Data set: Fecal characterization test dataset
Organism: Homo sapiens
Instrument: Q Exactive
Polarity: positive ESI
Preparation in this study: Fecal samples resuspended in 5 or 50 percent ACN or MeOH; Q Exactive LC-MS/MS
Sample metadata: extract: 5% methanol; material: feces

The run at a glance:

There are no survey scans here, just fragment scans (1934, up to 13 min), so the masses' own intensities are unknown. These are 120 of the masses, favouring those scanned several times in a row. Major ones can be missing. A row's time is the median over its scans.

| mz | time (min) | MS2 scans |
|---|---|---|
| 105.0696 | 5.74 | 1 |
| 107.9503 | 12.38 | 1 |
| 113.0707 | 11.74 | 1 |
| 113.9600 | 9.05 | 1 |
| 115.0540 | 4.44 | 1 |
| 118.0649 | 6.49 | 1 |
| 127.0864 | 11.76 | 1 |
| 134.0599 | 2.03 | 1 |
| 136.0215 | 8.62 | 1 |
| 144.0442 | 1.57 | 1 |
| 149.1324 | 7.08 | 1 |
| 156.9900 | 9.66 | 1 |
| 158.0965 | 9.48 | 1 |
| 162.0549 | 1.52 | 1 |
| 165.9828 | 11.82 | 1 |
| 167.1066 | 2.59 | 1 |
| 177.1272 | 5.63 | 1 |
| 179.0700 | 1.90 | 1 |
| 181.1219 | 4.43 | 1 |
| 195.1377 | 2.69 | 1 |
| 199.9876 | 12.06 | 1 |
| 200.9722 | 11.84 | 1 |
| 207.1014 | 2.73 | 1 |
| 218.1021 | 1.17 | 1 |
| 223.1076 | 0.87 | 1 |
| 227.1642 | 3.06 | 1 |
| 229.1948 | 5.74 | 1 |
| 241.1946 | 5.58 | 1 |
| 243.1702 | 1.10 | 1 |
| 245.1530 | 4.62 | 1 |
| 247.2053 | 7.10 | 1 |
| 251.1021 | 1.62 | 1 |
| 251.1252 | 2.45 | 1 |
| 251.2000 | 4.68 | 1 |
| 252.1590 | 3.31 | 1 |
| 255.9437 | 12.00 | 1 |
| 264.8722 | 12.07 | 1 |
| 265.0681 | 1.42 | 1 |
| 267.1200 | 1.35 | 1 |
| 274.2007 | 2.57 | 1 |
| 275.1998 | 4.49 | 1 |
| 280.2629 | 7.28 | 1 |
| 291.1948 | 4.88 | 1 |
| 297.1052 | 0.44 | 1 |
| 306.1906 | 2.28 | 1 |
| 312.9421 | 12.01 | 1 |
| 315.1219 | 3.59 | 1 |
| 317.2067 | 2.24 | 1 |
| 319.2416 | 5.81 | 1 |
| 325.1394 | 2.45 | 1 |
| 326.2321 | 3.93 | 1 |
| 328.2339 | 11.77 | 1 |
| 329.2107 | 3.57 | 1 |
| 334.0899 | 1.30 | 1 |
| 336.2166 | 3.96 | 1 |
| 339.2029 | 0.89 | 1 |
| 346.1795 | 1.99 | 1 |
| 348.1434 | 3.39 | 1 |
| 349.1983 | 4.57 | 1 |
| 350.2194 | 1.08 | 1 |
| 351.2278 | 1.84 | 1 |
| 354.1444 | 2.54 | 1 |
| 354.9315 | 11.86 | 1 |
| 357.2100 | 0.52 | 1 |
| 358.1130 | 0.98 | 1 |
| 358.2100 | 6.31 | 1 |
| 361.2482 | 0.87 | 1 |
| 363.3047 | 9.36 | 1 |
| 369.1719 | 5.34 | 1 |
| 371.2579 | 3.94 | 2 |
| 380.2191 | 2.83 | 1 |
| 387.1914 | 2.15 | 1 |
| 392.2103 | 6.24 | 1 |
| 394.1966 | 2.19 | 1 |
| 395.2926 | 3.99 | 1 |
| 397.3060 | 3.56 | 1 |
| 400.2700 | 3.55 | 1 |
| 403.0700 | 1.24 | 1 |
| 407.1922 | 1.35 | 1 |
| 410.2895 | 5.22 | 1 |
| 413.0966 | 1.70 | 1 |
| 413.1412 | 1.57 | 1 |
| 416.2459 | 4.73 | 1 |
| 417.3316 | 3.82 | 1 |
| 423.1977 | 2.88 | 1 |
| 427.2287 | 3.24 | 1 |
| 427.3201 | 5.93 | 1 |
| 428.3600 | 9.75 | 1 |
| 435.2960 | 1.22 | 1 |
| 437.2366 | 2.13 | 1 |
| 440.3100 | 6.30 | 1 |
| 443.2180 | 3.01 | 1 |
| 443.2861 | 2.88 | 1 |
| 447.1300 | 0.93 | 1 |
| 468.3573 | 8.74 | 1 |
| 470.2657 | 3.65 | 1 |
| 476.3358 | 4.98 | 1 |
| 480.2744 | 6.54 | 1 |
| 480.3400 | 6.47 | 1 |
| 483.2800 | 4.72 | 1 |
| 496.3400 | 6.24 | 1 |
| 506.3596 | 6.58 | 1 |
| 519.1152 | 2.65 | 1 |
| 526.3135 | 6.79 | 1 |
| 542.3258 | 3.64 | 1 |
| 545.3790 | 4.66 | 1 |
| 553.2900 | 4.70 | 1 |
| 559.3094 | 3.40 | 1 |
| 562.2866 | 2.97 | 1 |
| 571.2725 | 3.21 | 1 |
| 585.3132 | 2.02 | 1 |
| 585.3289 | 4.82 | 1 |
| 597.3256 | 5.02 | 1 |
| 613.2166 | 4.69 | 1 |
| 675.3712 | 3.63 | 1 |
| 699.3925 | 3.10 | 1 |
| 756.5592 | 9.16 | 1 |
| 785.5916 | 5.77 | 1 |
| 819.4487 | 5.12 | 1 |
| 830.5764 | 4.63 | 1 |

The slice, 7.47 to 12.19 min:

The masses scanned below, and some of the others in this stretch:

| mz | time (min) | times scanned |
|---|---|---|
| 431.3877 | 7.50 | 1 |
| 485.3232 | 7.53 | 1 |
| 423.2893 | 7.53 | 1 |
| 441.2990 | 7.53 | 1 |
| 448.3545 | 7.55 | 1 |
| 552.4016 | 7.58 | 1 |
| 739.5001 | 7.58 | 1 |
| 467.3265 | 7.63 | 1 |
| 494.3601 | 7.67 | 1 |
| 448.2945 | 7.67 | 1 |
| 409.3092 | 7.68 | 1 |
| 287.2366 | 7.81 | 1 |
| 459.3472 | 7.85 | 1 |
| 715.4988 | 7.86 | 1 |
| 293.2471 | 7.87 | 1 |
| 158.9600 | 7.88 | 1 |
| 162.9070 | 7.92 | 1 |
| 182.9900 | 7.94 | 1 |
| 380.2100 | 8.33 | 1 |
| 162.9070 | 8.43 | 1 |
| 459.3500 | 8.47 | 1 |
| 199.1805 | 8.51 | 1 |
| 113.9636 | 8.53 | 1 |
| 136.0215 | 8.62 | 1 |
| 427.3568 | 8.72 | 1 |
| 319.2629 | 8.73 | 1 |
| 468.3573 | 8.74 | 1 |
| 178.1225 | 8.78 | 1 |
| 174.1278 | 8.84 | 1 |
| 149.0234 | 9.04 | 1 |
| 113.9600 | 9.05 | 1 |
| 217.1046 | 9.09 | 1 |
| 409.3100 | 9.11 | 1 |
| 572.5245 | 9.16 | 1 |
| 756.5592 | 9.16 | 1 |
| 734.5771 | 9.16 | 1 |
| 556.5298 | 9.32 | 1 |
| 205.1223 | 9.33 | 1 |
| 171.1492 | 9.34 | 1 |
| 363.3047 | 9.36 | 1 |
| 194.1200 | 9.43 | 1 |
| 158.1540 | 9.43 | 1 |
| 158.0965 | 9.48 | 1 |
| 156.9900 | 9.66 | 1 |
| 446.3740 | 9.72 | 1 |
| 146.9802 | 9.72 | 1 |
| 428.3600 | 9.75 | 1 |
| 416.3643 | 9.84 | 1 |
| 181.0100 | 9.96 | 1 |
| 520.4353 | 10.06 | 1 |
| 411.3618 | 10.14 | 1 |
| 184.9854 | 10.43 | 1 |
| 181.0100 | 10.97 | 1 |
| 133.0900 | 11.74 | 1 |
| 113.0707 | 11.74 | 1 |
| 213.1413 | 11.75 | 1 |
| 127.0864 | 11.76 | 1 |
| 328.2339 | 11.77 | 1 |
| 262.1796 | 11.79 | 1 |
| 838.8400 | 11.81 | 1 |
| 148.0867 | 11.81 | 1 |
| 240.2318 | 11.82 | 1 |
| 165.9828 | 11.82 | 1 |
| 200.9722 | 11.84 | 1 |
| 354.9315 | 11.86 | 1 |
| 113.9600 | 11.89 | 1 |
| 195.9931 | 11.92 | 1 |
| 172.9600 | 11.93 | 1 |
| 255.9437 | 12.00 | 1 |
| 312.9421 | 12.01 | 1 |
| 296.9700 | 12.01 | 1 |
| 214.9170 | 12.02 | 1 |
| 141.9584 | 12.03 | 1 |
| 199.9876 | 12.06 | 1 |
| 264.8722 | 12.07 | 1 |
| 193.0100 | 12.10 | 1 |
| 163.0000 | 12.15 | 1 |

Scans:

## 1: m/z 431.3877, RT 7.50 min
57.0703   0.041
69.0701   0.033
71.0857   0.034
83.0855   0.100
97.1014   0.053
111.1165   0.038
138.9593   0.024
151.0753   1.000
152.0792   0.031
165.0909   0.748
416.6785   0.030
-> Ion formula probably C29H51O2+. This spectrum alone may not be enough to confirm it.
Annotated peaks: 165.0909 = C10H13O2+; 151.0753 = C9H11O2+; 97.1014 = C7H13+; 83.0855 = C6H11+; 57.0703 = C4H9+

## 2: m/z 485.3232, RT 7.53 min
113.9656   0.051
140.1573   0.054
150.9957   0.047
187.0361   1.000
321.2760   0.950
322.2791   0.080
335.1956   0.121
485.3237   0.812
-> Ion formula probably C28H46NaO5+.
Annotated peaks: 485.3237 = C28H46NaO5+ precursor; 321.2760 = C19H38NaO2+; 187.0361 = C9H8NaO3+

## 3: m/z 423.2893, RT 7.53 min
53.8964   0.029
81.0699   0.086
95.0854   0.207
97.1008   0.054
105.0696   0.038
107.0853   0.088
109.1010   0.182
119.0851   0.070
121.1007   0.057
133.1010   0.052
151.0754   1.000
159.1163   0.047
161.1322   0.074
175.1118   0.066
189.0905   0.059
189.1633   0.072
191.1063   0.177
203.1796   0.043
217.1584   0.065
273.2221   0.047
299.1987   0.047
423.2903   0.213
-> Composition C28H39O3+; not identified further.
Annotated peaks: 423.2903 = C28H39O3+ precursor; 273.2221 = C19H29O+; 217.1584 = C15H21O+; 203.1796 = C15H23+; 191.1063 = C12H15O2+; 189.1633 = C14H21+; 189.0905 = C12H13O2+; 175.1118 = C12H15O+; 161.1322 = C12H17+; 159.1163 = C12H15+; 151.0754 = C9H11O2+; 133.1010 = C10H13+; 121.1007 = C9H13+; 119.0851 = C9H11+; 109.1010 = C8H13+; 107.0853 = C8H11+; 97.1008 = C7H13+; 95.0854 = C7H11+; 81.0699 = C6H9+

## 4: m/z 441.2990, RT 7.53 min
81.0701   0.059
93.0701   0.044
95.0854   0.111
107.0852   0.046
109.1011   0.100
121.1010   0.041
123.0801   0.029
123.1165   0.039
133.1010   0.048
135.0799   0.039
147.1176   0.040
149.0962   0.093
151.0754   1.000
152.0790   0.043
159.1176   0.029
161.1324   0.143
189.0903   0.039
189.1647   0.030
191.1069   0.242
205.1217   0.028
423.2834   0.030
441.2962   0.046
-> Tentatively 13'-carboxy-gamma-tocotrienol, CC(=CCCC(C)=CCCC1(C)CCc2cc(O)c(C)c(C)c2O1)CCC=C(C)C(=O)O or a related isomer (C28H40O4, [M+H]+). Class: Prenol lipids.
Chance of each structure for C28H40O4 [M+H]+: 13'-carboxy-gamma-tocotrienol, CC(=CCCC(C)=CCCC1(C)CCc2cc(O)c(C)c(C)c2O1)CCC=C(C)C(=O)O 0.41; CC(=CCCC(C)=CCCC1(C)CCc2c(C)c(O)cc(C)c2O1)CCC=C(C)C(=O)O 0.05; none of these 0.54
Annotated peaks: 441.2962 = C28H41O4+ precursor; 191.1069 = C12H15O2+; 161.1324 = C12H17+; 151.0754 = C9H11O2+; 149.0962 = C10H13O+; 133.1010 = C10H13+; 121.1010 = C9H13+; 109.1011 = C8H13+; 107.0852 = C8H11+; 95.0854 = C7H11+; 93.0701 = C7H9+; 81.0701 = C6H9+

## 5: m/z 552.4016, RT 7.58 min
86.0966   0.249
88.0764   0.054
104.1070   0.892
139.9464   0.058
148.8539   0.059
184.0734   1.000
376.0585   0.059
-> Lipid: LPC 20:0 (C28H58NO7P, [M+H]+).
Annotated peaks: 184.0734 = C5H15NO4P+; 104.1070 = C5H14NO+; 88.0764 = C4H10NO+; 86.0966 = C5H12N+

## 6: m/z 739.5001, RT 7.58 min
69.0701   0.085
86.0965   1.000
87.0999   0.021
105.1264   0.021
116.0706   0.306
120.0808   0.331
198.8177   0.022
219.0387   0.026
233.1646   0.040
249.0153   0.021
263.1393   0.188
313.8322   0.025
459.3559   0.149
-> Ion C42H67N4O7+, likely [M+H]+ of C42H66N4O7; structure open. Class: Carboxylic acids and derivatives.
Chance of each structure for C42H66N4O7 [M+H]+: CCCCCC=CCC=CCCCCCCCC(=O)NC(C(=O)NC(C(=O)NC(Cc1ccccc1)C(=O)N1CCCC1C(=O)O)C(C)CC)C(C)O (in silico) 0.18; none of these 0.82
Annotated peaks: 263.1393 = C14H19N2O3+; 120.0808 = C8H10N+; 116.0706 = C5H10NO2+; 86.0965 = C5H12N+; 69.0701 = C5H9+

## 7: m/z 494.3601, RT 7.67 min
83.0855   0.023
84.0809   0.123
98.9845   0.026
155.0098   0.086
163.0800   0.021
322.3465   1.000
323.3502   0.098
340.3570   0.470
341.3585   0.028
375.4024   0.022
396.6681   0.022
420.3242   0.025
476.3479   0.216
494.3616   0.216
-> Lipid LPE O-20:1 (C25H52NO6P, [M+H]+), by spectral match. Belongs to ether lysophosphatidylethanolamine.
Annotated peaks: 494.3616 = C25H53NO6P+ precursor; 420.3242 = C22H47NO4P+ (loss of C3H6O2); 340.3570 = C22H46NO+; 322.3465 = C22H44N+; 155.0098 = C3H8O5P+

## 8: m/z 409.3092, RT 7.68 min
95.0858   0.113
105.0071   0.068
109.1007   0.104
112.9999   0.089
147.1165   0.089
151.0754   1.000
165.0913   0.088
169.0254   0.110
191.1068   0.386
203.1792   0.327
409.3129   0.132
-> Composition C28H41O2+; not identified further.
Annotated peaks: 409.3129 = C28H41O2+ precursor; 203.1792 = C15H23+; 191.1068 = C12H15O2+; 165.0913 = C10H13O2+; 151.0754 = C9H11O2+; 147.1165 = C11H15+; 109.1007 = C8H13+; 95.0858 = C7H11+

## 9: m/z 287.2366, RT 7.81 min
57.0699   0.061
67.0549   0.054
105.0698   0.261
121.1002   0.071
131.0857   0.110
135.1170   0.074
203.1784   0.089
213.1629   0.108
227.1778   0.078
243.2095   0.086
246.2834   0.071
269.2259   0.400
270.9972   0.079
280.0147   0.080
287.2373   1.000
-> Composition C20H31O+; not identified further.
Annotated peaks: 287.2373 = C20H31O+ precursor; 269.2259 = C20H29+ (loss of H2O); 213.1629 = C16H21+ (loss of C4H10O); 203.1784 = C15H23+ (loss of C5H8O); 135.1170 = C10H15+; 131.0857 = C10H11+; 121.1002 = C9H13+; 105.0698 = C8H9+; 67.0549 = C5H7+; 57.0699 = C4H9+

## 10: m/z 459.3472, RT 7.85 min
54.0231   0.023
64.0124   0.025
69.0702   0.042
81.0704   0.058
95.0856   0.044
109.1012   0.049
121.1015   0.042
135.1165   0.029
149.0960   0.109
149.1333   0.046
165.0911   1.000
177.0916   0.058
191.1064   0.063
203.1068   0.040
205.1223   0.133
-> Composition C29H47O4+; not identified further. Class: Prenol lipids.
Annotated peaks: 205.1223 = C13H17O2+; 203.1068 = C13H15O2+; 191.1064 = C12H15O2+; 177.0916 = C11H13O2+; 165.0911 = C10H13O2+; 149.1333 = C11H17+; 149.0960 = C10H13O+; 121.1015 = C9H13+; 109.1012 = C8H13+; 95.0856 = C7H11+; 81.0704 = C6H9+; 69.0702 = C5H9+

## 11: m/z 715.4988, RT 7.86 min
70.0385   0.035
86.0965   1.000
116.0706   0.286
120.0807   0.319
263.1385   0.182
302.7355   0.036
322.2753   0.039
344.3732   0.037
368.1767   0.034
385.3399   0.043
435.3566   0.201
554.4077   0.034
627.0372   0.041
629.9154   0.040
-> Ion C40H67N4O7+, likely [M+H]+ of C40H66N4O7; structure open. Class: Polypeptides.
Annotated peaks: 435.3566 = C26H47N2O3+; 263.1385 = C14H19N2O3+; 120.0807 = C8H10N+; 116.0706 = C5H10NO2+; 86.0965 = C5H12N+

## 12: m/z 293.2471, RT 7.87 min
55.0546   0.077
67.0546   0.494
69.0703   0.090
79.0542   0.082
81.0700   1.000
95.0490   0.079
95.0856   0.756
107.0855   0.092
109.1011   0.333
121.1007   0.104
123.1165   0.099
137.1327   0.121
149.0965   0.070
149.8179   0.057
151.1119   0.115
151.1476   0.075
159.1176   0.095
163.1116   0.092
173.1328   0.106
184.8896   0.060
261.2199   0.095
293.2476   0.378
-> Probably FA 18:3 methyl ester, C19H32O2, as [M+H]+.
Annotated peaks: 293.2476 = C19H33O2+ precursor; 163.1116 = C11H15O+; 159.1176 = C12H15+; 151.1476 = C11H19+; 151.1119 = C10H15O+; 149.0965 = C10H13O+; 137.1327 = C10H17+; 123.1165 = C9H15+; 121.1007 = C9H13+; 109.1011 = C8H13+; 107.0855 = C8H11+; 95.0856 = C7H11+; 95.0490 = C6H7O+; 81.0700 = C6H9+; 79.0542 = C6H7+; 69.0703 = C5H9+; 67.0546 = C5H7+; 55.0546 = C4H7+

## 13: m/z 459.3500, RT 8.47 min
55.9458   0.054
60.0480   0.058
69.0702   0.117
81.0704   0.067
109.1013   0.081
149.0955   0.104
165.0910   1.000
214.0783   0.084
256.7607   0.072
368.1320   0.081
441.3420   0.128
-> Candidate ion formulas, none certain: C26H51O4S+, score 0.52. Top candidate: [M+H]+ of C26H50O4S. Assuming C26H51O4S+: fragment formulas: 165.0910 C10H13O2+, 149.0955 C10H13O+, 109.1013 C8H13+, 81.0704 C6H9+, 69.0702 C5H9+. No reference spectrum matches.

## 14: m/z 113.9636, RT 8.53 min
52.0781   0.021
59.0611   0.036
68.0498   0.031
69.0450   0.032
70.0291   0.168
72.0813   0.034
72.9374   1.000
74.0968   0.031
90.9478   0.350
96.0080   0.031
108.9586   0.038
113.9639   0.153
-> Likely iron adduct ion: FeC2H4NO+.

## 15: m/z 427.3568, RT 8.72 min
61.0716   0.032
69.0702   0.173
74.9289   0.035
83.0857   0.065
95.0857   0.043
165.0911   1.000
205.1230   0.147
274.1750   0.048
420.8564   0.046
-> Composition C29H47O2+; not identified further.
Annotated peaks: 205.1230 = C13H17O2+; 165.0911 = C10H13O2+; 95.0857 = C7H11+; 83.0857 = C6H11+; 69.0702 = C5H9+

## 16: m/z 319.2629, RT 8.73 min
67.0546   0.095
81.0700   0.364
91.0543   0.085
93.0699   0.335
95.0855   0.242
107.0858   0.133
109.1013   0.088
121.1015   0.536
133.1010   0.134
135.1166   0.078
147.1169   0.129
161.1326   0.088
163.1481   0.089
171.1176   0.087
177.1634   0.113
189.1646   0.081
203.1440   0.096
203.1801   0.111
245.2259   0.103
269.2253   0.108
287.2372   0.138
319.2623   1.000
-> Tentatively the lipid FA 20:3;O methyl ester (C21H36O3, [M+H-H2O]+).
Annotated peaks: 319.2623 = C21H35O2+ precursor; 287.2372 = C20H31O+ (loss of CH4O); 269.2253 = C20H29+; 245.2259 = C18H29+ (loss of C3H6O2); 203.1801 = C15H23+; 189.1646 = C14H21+; 177.1634 = C13H21+; 171.1176 = C13H15+; 163.1481 = C12H19+; 161.1326 = C12H17+; 147.1169 = C11H15+; 135.1166 = C10H15+; 133.1010 = C10H13+; 121.1015 = C9H13+; 109.1013 = C8H13+; 107.0858 = C8H11+; 95.0855 = C7H11+; 93.0699 = C7H9+; 91.0543 = C7H7+; 81.0700 = C6H9+; 67.0546 = C5H7+

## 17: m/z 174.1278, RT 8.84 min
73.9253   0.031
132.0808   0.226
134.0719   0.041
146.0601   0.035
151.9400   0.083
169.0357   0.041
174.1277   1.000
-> Ion C12H16N+, likely [M+H]+ of C12H15N; structure open.

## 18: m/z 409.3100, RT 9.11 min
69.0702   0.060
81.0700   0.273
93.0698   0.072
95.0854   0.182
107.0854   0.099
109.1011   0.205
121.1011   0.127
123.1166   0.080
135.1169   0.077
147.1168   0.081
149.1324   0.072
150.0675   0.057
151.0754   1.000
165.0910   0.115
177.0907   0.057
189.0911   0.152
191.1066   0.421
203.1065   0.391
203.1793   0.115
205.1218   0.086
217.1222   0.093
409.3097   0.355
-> Composition C28H41O2+; not identified further.
Chance of each structure for C28H42O3 [M+H-H2O]+: 13'-Hydroxy-gamma-tocotrienol, CC(=CCCC(C)=CCCC(C)=CCCC1(C)CCc2cc(O)c(C)c(C)c2O1)CO 0.10; none of these 0.90
Annotated peaks: 409.3097 = C28H41O2+ precursor; 217.1222 = C14H17O2+; 205.1218 = C13H17O2+; 203.1793 = C15H23+; 203.1065 = C13H15O2+; 191.1066 = C12H15O2+; 189.0911 = C12H13O2+; 177.0907 = C11H13O2+; 165.0910 = C10H13O2+; 151.0754 = C9H11O2+; 149.1324 = C11H17+; 147.1168 = C11H15+; 135.1169 = C10H15+; 123.1166 = C9H15+; 121.1011 = C9H13+; 109.1011 = C8H13+; 107.0854 = C8H11+; 95.0854 = C7H11+; 93.0698 = C7H9+; 81.0700 = C6H9+; 69.0702 = C5H9+

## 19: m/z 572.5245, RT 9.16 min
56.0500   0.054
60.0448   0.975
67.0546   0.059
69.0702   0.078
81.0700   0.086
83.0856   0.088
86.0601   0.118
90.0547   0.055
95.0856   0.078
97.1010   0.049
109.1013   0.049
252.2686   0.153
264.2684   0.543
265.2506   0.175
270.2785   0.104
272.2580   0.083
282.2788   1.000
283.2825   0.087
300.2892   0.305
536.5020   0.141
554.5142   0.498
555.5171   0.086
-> Ion C34H70NO5+, likely [M+H]+ of C34H69NO5; structure open.
Annotated peaks: 554.5142 = C34H68NO4+ (loss of H2O); 536.5020 = C34H66NO3+ (loss of 2 H2O); 300.2892 = C18H38NO2+; 282.2788 = C18H36NO+; 272.2580 = C16H34NO2+; 270.2785 = C17H36NO+; 264.2684 = C18H34N+; 252.2686 = C17H34N+; 109.1013 = C8H13+; 97.1010 = C7H13+; 95.0856 = C7H11+; 90.0547 = C3H8NO2+; 86.0601 = C4H8NO+; 83.0856 = C6H11+; 81.0700 = C6H9+; 69.0702 = C5H9+; 67.0546 = C5H7+; 60.0448 = C2H6NO+; 56.0500 = C3H6N+

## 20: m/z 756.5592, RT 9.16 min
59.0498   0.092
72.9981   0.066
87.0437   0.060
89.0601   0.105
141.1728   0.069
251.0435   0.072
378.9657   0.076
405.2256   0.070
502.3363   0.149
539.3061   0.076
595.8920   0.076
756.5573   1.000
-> Lipid HexCer 34:0;O4 (C40H79NO10, [M+Na]+); chains and positions are not fixed. This ion alone may not settle the call.
Annotated peaks: 756.5573 = C40H79NNaO10+ precursor; 87.0437 = C4H7O2+; 59.0498 = C3H7O+

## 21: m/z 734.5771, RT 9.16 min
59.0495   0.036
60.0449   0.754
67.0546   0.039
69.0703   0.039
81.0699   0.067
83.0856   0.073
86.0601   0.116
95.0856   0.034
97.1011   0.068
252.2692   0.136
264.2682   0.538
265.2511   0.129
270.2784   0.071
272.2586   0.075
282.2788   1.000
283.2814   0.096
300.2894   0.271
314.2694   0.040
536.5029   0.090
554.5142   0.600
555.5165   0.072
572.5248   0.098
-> Elutes with scan 20, and together they fit one molecule, C40H79NO10, as [M+Na]+ there and [M+H]+ here. So this ion is probably C40H80NO10+.
Annotated peaks: 572.5248 = C34H70NO5+; 554.5142 = C34H68NO4+; 536.5029 = C34H66NO3+; 300.2894 = C18H38NO2+; 282.2788 = C18H36NO+; 272.2586 = C16H34NO2+; 270.2784 = C17H36NO+; 264.2682 = C18H34N+; 252.2692 = C17H34N+; 97.1011 = C7H13+; 86.0601 = C4H8NO+; 83.0856 = C6H11+; 81.0699 = C6H9+; 60.0449 = C2H6NO+

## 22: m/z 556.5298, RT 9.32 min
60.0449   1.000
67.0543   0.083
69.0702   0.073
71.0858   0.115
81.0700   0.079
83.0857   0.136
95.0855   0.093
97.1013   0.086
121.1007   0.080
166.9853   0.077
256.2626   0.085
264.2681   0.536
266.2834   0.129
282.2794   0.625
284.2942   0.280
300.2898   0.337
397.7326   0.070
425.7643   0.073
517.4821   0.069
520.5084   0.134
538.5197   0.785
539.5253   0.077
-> Tentatively the lipid Cer 34:0;O3 (C34H69NO4, [M+H]+).
Annotated peaks: 538.5197 = C34H68NO3+ (loss of H2O); 520.5084 = C34H66NO2+ (loss of 2 H2O); 300.2898 = C18H38NO2+; 284.2942 = C18H38NO+; 282.2794 = C18H36NO+; 266.2834 = C18H36N+; 264.2681 = C18H34N+; 256.2626 = C16H34NO+; 121.1007 = C9H13+; 97.1013 = C7H13+; 95.0855 = C7H11+; 83.0857 = C6H11+; 81.0700 = C6H9+; 71.0858 = C5H11+; 69.0702 = C5H9+; 67.0543 = C5H7+; 60.0449 = C2H6NO+

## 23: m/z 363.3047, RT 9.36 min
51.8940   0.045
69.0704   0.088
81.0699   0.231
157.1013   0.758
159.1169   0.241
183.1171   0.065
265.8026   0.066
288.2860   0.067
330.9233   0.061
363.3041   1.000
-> Candidate ion formulas, none certain: C27H39+, score 0.88. Assuming C27H39+: assigned ions: 183.1171 C14H15+, 159.1169 C12H15+, 157.1013 C12H13+, 81.0699 C6H9+, 69.0704 C5H9+. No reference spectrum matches.

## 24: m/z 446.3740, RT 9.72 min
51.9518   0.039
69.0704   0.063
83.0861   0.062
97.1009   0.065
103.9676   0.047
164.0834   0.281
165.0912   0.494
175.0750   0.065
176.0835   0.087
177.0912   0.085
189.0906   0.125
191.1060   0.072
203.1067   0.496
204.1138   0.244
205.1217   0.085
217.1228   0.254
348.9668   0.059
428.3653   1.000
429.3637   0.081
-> Fragments with one fitting formula: 165.0912 C10H13O2+, 97.1009 C7H13+, 83.0861 C6H11+, 69.0704 C5H9+. Formula: undetermined. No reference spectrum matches.

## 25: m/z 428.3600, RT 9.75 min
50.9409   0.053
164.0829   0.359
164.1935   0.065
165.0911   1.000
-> Ion formula probably C29H47O2+. What was isolated is the M+1 isotope of that ion.

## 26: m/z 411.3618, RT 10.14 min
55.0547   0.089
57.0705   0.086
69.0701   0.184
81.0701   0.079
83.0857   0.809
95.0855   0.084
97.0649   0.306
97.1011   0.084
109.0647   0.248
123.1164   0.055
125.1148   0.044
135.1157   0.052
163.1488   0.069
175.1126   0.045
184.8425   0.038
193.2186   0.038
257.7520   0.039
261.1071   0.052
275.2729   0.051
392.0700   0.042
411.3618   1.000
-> [M+H]+ of C29H46O; best candidate, uncertain: Stigmasta-4,22-dien-3-one, CCC(C=CC(C)C1CCC2C3CCC4=CC(=O)CCC4(C)C3CCC12C)C(C)C.
Chance of each structure for C29H46O [M+H]+: Stigmasta-4,22-dien-3-one, CCC(C=CC(C)C1CCC2C3CCC4=CC(=O)CCC4(C)C3CCC12C)C(C)C 0.57; none of these 0.43
Annotated peaks: 411.3618 = C29H47O+ precursor; 275.2729 = C20H35+; 175.1126 = C12H15O+; 163.1488 = C12H19+; 123.1164 = C9H15+; 109.0647 = C7H9O+; 97.1011 = C7H13+; 97.0649 = C6H9O+; 95.0855 = C7H11+; 83.0857 = C6H11+; 81.0701 = C6H9+; 69.0701 = C5H9+; 57.0705 = C4H9+; 55.0547 = C4H7+

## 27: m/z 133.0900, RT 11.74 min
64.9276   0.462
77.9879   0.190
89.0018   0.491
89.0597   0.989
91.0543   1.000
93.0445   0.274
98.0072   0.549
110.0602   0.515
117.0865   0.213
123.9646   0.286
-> Fragments with one fitting formula: 91.0543 C7H7+. Formula: undetermined. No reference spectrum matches.

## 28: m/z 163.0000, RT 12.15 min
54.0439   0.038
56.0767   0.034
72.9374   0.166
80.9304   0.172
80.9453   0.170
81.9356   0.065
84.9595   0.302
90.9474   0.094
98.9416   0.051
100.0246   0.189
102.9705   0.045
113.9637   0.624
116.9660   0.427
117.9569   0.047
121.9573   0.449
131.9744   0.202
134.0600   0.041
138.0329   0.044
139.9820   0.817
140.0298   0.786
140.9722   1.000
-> Likely inorganic or metal-containing ion.

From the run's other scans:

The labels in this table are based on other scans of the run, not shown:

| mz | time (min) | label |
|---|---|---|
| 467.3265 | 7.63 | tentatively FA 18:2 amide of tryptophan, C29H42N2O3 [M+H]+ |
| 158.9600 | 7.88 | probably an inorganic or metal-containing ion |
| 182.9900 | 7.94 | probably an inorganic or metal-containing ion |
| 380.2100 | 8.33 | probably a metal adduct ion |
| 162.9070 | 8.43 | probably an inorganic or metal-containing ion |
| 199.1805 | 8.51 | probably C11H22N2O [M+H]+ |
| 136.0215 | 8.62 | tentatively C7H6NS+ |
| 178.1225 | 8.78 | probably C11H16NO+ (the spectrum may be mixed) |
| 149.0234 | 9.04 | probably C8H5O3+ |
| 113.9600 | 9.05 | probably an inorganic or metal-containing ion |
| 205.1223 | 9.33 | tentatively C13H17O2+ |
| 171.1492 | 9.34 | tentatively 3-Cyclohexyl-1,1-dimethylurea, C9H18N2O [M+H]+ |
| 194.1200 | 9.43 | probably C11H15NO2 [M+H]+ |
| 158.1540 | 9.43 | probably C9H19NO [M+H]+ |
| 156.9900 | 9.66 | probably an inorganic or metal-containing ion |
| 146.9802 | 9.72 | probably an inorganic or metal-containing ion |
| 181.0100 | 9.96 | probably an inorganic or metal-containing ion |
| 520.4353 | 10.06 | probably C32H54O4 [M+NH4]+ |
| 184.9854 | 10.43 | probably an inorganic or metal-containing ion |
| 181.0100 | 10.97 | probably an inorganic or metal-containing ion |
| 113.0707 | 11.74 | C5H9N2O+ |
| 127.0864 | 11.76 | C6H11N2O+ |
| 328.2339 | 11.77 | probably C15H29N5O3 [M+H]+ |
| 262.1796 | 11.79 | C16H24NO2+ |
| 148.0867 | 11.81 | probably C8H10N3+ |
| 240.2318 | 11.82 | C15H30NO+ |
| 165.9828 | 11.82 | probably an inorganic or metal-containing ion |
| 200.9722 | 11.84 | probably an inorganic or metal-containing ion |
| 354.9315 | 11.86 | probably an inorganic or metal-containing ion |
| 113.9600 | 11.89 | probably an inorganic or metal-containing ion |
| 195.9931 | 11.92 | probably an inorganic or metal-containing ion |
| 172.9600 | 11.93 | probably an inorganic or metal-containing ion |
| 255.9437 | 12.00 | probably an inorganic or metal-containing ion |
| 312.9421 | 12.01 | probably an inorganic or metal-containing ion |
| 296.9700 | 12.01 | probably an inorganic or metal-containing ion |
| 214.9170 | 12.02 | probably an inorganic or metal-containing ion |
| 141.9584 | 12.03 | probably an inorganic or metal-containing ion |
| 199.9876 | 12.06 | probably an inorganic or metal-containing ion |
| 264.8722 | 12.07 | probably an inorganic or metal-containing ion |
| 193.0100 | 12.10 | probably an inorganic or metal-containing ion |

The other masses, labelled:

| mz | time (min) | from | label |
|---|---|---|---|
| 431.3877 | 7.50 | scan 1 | tentatively C29H51O2+ |
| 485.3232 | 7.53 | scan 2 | tentatively C28H46NaO5+ |
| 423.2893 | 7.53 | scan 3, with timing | probably [M+H-H2O]+ of the molecule that gives 441.2990 (tentatively 13'-carboxy-gamma-tocotrienol or an isomer) |
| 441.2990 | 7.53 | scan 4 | tentatively 13'-carboxy-gamma-tocotrienol or an isomer, C28H40O4 [M+H]+ |
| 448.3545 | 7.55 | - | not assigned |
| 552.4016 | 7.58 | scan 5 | LPC 20:0, C28H58NO7P [M+H]+ |
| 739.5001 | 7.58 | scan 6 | probably C42H66N4O7 [M+H]+ |
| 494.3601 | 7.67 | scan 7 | putatively LPE O-20:1, C25H52NO6P [M+H]+ |
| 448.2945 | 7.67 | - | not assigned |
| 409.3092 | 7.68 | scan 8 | C28H41O2+ |
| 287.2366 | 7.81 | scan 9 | C20H31O+ |
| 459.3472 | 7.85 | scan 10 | C29H47O4+ |
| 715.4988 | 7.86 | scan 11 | probably C40H66N4O7 [M+H]+ |
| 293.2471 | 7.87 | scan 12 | likely FA 18:3 methyl ester, C19H32O2 [M+H]+ |
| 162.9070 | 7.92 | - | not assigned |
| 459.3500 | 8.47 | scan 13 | not assigned |
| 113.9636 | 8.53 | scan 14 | probably an iron adduct ion |
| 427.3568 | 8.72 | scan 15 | C29H47O2+ |
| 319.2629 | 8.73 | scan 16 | tentatively FA 20:3;O methyl ester, C21H36O3 [M+H-H2O]+ |
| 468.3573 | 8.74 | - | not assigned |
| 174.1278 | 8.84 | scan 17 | probably C12H15N [M+H]+ |
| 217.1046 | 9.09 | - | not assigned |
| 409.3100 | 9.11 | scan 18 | C28H41O2+ |
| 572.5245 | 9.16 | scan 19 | probably C34H69NO5 [M+H]+ |
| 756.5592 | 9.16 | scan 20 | likely HexCer 34:0;O4, C40H79NO10 [M+Na]+ |
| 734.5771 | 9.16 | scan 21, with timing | probably [M+H]+ of the molecule that gives 756.5592 (likely HexCer 34:0;O4) |
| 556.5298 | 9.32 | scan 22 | tentatively Cer 34:0;O3, C34H69NO4 [M+H]+ |
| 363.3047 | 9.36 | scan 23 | not assigned |
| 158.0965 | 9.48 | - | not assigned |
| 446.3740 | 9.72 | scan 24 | not assigned |
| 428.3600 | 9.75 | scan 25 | perhaps an isotope peak of C29H47O2+ |
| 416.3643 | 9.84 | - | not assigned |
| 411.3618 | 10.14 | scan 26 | tentatively Stigmasta-4,22-dien-3-one, C29H46O [M+H]+ |
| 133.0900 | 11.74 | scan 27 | not assigned |
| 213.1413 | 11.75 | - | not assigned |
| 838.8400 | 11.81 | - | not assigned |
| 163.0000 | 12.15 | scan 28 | probably an inorganic or metal-containing ion |

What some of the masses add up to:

- At 7.53 min, 2 masses probably come from one molecule, tentatively 13'-carboxy-gamma-tocotrienol or an isomer (C28H40O4): 441.2990 [M+H]+ and 423.2893 [M+H-H2O]+.
- At 9.16 min, 2 masses probably come from one molecule, likely HexCer 34:0;O4 (C40H79NO10): 756.5592 [M+Na]+ and 734.5771 [M+H]+.